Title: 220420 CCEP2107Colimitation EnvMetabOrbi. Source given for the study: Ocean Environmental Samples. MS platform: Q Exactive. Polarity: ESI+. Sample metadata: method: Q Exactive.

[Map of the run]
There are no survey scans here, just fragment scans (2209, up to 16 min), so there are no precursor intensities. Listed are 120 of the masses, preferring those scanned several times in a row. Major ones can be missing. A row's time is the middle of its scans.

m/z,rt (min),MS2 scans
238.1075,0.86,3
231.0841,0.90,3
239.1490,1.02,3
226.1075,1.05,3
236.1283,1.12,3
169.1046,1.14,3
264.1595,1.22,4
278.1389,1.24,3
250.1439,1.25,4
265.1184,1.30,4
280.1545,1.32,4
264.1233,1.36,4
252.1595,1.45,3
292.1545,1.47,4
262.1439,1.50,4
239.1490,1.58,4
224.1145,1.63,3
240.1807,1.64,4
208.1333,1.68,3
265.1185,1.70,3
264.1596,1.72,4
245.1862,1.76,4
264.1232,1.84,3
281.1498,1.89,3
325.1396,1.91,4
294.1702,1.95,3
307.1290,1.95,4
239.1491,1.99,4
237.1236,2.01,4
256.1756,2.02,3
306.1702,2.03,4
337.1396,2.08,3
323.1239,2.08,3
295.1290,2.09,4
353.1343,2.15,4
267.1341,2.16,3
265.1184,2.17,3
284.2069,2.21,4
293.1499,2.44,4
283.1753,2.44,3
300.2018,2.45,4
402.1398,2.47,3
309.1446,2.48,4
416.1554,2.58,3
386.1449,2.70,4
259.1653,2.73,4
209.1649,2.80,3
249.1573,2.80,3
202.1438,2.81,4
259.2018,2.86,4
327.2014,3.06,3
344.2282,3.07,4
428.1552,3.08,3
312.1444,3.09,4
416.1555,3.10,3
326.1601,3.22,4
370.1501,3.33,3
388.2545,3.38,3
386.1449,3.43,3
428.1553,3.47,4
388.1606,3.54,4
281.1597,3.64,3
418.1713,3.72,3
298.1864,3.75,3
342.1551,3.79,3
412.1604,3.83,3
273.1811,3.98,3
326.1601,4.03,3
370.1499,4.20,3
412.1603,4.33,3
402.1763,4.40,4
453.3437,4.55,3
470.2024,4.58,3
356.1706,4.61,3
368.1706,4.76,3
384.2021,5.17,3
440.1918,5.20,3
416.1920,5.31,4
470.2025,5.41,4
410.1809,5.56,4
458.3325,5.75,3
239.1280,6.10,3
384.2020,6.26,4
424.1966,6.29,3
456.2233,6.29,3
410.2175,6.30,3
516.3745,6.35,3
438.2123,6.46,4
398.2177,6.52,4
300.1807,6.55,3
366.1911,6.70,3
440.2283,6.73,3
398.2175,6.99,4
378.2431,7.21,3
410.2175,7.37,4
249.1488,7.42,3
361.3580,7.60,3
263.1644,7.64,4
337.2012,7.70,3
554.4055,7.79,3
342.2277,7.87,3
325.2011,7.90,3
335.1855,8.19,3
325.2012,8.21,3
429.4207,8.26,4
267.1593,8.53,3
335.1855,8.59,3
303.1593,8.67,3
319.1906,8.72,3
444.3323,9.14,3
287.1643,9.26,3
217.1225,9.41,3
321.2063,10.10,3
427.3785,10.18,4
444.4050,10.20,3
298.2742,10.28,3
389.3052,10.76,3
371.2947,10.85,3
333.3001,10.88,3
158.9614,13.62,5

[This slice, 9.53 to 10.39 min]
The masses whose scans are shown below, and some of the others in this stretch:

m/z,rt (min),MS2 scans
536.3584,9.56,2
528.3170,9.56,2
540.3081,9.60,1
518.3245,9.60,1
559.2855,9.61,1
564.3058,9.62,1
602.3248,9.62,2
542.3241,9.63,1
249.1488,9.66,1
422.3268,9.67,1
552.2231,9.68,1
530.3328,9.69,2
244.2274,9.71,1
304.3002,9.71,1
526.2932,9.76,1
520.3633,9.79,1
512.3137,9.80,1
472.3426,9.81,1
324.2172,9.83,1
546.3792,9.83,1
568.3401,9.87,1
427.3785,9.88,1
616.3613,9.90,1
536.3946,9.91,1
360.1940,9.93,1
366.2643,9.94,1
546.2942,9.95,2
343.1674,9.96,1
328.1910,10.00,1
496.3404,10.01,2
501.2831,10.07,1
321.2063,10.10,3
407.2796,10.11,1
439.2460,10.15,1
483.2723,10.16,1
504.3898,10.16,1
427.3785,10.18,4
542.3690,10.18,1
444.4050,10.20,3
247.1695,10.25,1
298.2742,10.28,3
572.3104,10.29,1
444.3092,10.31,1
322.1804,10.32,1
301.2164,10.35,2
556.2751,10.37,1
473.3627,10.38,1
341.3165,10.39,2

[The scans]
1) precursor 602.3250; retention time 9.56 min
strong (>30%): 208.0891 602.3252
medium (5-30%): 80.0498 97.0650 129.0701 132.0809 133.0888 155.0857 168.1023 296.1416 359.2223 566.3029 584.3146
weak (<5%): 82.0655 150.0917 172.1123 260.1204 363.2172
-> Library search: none. Formula candidates: C33H49NO7P+ 0.80. If right, neutral C33H48NO7P, [M+H]+. Mass differences fit H2O to 584.3146. By mass alone: 168.1023 C9H14NO2+, 155.0857 C12H11+, 132.0809 C9H10N+, 97.0650 C6H9O+, 80.0498 C5H6N+.

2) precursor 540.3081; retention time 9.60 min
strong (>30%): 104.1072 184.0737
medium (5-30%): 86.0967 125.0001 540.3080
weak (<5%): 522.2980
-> Best ion formula, uncertain: C26H48NNaO7P+. (p = 0.63)

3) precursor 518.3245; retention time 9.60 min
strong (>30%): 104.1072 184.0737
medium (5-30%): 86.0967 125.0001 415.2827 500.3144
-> Level 3: LPC 18:3 | C26H48NO7P | [M+H]+.

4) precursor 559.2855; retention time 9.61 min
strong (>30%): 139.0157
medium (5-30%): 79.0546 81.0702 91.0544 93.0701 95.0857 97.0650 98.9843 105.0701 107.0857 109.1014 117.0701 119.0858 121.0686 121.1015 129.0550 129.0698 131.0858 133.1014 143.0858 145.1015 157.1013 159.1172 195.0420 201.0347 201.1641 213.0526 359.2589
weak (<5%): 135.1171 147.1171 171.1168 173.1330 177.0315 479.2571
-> Best ion formula, uncertain: C28H48O7PS+. (p = 0.85)

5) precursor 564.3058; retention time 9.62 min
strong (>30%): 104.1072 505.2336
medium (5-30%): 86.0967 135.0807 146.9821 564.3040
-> Probably LPC 20:5, C28H48NO7P, as [M+Na]+. (p = 0.73)

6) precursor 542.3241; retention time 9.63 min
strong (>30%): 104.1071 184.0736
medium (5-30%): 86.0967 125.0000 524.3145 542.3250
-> Appears at about the same time as scan 5, and together they fit one molecule, C28H48NO7P, as [M+Na]+ there and [M+H]+ here. Lipid: LPC 20:5 (C28H48NO7P, [M+H]+).

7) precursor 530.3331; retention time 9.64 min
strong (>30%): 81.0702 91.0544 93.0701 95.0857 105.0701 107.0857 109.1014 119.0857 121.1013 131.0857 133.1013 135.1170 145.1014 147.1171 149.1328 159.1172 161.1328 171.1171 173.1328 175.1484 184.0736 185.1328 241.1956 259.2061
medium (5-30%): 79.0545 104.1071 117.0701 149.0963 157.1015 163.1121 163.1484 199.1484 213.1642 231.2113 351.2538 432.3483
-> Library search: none. Formula candidates: C27H48NO9+ 0.82. By mass alone: 161.1328 C12H17+, 147.1171 C11H15+, 133.1013 C10H13+, 121.1013 C9H13+, 119.0857 C9H11+.

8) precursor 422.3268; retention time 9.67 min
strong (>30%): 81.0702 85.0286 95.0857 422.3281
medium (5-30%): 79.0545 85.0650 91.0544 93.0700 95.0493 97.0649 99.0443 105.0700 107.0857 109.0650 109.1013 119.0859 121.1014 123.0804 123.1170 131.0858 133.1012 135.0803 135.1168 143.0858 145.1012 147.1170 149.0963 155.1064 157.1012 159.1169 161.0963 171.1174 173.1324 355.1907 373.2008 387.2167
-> Ion formula C25H44NO4+; adduct and structure open. (p = 0.97) Class: Fatty Acyls.

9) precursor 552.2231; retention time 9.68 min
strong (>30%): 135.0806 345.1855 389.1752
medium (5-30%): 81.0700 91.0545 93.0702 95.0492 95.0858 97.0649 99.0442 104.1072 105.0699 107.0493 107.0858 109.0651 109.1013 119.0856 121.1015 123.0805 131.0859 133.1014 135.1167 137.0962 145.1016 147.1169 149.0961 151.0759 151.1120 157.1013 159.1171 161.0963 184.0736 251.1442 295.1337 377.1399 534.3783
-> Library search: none. Formula candidates: C30H34NO9+ 0.82. By mass alone: 135.0806 C9H11O+, 119.0856 C9H11+, 107.0858 C8H11+, 107.0493 C7H7O+, 95.0492 C6H7O+.

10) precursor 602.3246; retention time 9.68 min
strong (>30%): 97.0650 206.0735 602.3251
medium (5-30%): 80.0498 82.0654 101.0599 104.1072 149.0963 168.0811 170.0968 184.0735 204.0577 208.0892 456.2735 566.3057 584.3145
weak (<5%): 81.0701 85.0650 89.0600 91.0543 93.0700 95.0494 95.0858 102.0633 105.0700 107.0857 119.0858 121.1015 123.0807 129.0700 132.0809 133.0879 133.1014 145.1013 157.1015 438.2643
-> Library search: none. Formula candidates: C28H54NNaO7PS+ 0.11. Mass differences fit H2O to 584.3145. By mass alone: 104.1072 C5H14NO+, 101.0599 C5H9O2+, 97.0650 C6H9O+, 82.0654 C5H8N+, 80.0498 C5H6N+.

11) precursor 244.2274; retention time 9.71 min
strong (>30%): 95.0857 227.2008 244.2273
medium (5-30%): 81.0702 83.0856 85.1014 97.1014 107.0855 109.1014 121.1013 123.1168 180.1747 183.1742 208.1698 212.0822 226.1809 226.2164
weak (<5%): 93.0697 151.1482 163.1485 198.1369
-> Likely N-lauroylethanolamine, CCCCCCCCCCCC(=O)NCCO or a close isomer (C14H29NO2, [M+H]+). (p = 0.70) Class: Organonitrogen compounds.

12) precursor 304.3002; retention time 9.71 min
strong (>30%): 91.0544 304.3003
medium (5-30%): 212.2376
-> [M]+ of C21H38N: Benzododecinium, CCCCCCCCCCCC[N+](C)(C)Cc1ccccc1, or an isomer much like it. (p = 0.97) Class: Benzene and substituted derivatives.

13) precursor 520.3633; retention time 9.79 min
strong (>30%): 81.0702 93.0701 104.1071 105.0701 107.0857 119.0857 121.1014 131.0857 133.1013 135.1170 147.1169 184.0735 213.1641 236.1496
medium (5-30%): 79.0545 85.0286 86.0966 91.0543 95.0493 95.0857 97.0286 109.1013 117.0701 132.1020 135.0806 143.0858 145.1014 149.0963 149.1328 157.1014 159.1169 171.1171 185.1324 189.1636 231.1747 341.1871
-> Level 4: C30H50NO6+.

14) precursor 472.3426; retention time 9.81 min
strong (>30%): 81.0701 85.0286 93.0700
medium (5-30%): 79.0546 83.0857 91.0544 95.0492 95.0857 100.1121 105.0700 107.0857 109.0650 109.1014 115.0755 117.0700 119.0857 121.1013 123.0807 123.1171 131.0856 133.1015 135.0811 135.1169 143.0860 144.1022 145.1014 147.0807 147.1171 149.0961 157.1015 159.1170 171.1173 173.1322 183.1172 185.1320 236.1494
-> Ion formula C29H46NO4+; adduct and structure open. (p = 1.00) Class: Fatty Acyls.

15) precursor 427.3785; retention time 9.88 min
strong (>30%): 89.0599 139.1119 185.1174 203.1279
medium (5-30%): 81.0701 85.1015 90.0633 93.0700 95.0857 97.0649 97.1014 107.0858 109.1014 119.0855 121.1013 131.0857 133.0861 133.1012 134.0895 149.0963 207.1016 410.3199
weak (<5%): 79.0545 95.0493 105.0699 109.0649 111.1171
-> C26H51O4+; most likely C26H50O4 as [M+H]+. No structure assigned. (p = 0.94). Class: Fatty Acyls.
Structure candidates for C26H50O4 [M+H]+, most likely first: 0.23 bis (2ethylhexyl) sebacate, CCCCC(CC)COC(=O)CCCCCCCCC(=O)OCC(CC)CCCC; 0.09 Dioctyl sebacate, CCCCCCCCOC(=O)CCCCCCCCC(=O)OCCCCCCCC; 0.05 10-O-(2-ethylhexyl) 1-O-octyl decanedioate, CCCCCCCCOC(=O)CCCCCCCCC(=O)OCC(CC)CCCC; 0.04 bis(6-methylheptyl) decanedioate, CC(C)CCCCCOC(=O)CCCCCCCCC(=O)OCCCCCC(C)C; 0.59 something else

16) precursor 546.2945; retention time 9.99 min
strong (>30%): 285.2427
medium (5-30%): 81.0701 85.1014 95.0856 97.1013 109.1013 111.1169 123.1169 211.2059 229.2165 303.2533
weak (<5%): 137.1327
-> A weak lead: SQMG 14:0, C23H44O11S, [M+NH4]+. (p = 0.67)

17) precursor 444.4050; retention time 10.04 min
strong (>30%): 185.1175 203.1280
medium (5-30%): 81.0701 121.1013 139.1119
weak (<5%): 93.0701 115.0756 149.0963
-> C26H54NO4+; most likely C26H50O4 as [M+NH4]+. No structure assigned. (p = 0.97). Class: Fatty Acyls.
Structure candidates for C26H50O4 [M+NH4]+, most likely first: 0.27 Dioctyl sebacate, CCCCCCCCOC(=O)CCCCCCCCC(=O)OCCCCCCCC; 0.06 dioctan-3-yl decanedioate, CCCCCC(CC)OC(=O)CCCCCCCCC(=O)OC(CC)CCCCC; 0.05 10-O-octan-3-yl 1-O-octyl decanedioate, CCCCCCCCOC(=O)CCCCCCCCC(=O)OC(CC)CCCCC; 0.05 bis (2ethylhexyl) sebacate, CCCCC(CC)COC(=O)CCCCCCCCC(=O)OCC(CC)CCCC; 0.04 dioctan-2-yl decanedioate, CCCCCCC(C)OC(=O)CCCCCCCCC(=O)OC(C)CCCCCC; 0.53 something else

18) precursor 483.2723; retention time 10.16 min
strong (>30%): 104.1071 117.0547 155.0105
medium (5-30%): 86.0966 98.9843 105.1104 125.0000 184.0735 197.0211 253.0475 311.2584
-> Ion formula C22H44O9P+; adduct and structure open. (p = 0.98)

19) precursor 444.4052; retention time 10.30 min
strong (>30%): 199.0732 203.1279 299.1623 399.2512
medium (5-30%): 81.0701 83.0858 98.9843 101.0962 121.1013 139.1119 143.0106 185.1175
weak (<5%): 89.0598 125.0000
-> Ion formula C26H54NO4+; adduct and structure open. This scan alone may not settle the call. Much of the strong signal is not assigned to this ion.

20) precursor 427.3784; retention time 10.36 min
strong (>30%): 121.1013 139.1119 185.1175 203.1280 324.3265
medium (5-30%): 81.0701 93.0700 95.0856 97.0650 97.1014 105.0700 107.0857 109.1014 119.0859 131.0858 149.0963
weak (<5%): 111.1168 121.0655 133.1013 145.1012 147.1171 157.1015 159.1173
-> This mass peaks at the same time as that of scan 17, and together they fit one molecule, C26H50O4, as [M+NH4]+ there and [M+H]+ here. The ion is then C26H51O4+.
Structure candidates for C26H50O4 [M+H]+, most likely first: 0.23 bis (2ethylhexyl) sebacate, CCCCC(CC)COC(=O)CCCCCCCCC(=O)OCC(CC)CCCC; 0.09 Dioctyl sebacate, CCCCCCCCOC(=O)CCCCCCCCC(=O)OCCCCCCCC; 0.05 10-O-(2-ethylhexyl) 1-O-octyl decanedioate, CCCCCCCCOC(=O)CCCCCCCCC(=O)OCC(CC)CCCC; 0.04 bis(6-methylheptyl) decanedioate, CC(C)CCCCCOC(=O)CCCCCCCCC(=O)OCCCCCC(C)C; 0.59 something else

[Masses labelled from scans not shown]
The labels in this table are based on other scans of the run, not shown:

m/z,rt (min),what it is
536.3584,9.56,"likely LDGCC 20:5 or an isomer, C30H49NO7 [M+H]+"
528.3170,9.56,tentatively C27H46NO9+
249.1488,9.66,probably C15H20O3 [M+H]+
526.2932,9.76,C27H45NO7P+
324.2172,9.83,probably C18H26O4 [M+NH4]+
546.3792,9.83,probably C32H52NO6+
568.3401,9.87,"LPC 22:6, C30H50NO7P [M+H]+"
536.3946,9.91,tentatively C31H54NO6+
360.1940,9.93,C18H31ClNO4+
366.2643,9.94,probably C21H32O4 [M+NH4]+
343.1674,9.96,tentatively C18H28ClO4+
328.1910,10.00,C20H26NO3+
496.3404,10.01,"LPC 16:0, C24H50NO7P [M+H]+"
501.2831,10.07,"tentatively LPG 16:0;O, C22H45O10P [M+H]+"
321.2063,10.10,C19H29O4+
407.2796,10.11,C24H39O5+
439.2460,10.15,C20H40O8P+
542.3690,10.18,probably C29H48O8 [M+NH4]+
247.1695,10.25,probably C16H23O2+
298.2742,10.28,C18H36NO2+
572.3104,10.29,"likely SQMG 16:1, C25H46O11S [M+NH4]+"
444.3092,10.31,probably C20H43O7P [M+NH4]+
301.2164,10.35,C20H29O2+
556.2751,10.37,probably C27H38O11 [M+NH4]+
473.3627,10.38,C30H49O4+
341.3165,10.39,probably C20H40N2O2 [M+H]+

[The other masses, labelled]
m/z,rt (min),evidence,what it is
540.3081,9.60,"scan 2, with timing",probably [M+Na]+ of the molecule that gives 518.3245 (LPC 18:3)
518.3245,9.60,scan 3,"LPC 18:3, C26H48NO7P [M+H]+"
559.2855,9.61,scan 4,tentatively C28H48O7PS+
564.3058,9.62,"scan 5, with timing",probably [M+Na]+ of the molecule that gives 542.3241 (LPC 20:5)
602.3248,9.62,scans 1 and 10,unknown
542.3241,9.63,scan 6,"LPC 20:5, C28H48NO7P [M+H]+"
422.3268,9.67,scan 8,C25H44NO4+
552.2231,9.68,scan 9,unknown
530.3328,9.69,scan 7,unknown
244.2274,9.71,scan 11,"likely N-lauroylethanolamine or an isomer, C14H29NO2 [M+H]+"
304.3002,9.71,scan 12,"Benzododecinium or an isomer, C21H38N [M]+, usually a lab contaminant"
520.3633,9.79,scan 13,C30H50NO6+
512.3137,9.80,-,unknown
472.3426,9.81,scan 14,C29H46NO4+
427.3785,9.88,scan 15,probably C26H50O4 [M+H]+
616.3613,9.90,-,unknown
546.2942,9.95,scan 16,"tentatively SQMG 14:0, C23H44O11S [M+NH4]+"
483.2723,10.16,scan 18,C22H44O9P+
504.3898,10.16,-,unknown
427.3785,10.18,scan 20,probably C26H50O4 [M+H]+
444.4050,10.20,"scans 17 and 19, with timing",probably [M+NH4]+ of the molecule that gives 427.3785 (C26H50O4)
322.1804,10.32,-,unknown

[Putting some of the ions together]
- At 9.60 min, 2 masses probably come from one molecule, LPC 18:3 (C26H48NO7P): 518.3245 [M+H]+ and 540.3081 [M+Na]+.
- At 9.63 min, 2 masses probably come from one molecule, LPC 20:5 (C28H48NO7P): 542.3241 [M+H]+ and 564.3058 [M+Na]+.
- At 10.18 min, 2 masses probably come from one molecule, C26H50O4: 427.3785 [M+H]+ and 444.4050 [M+NH4]+.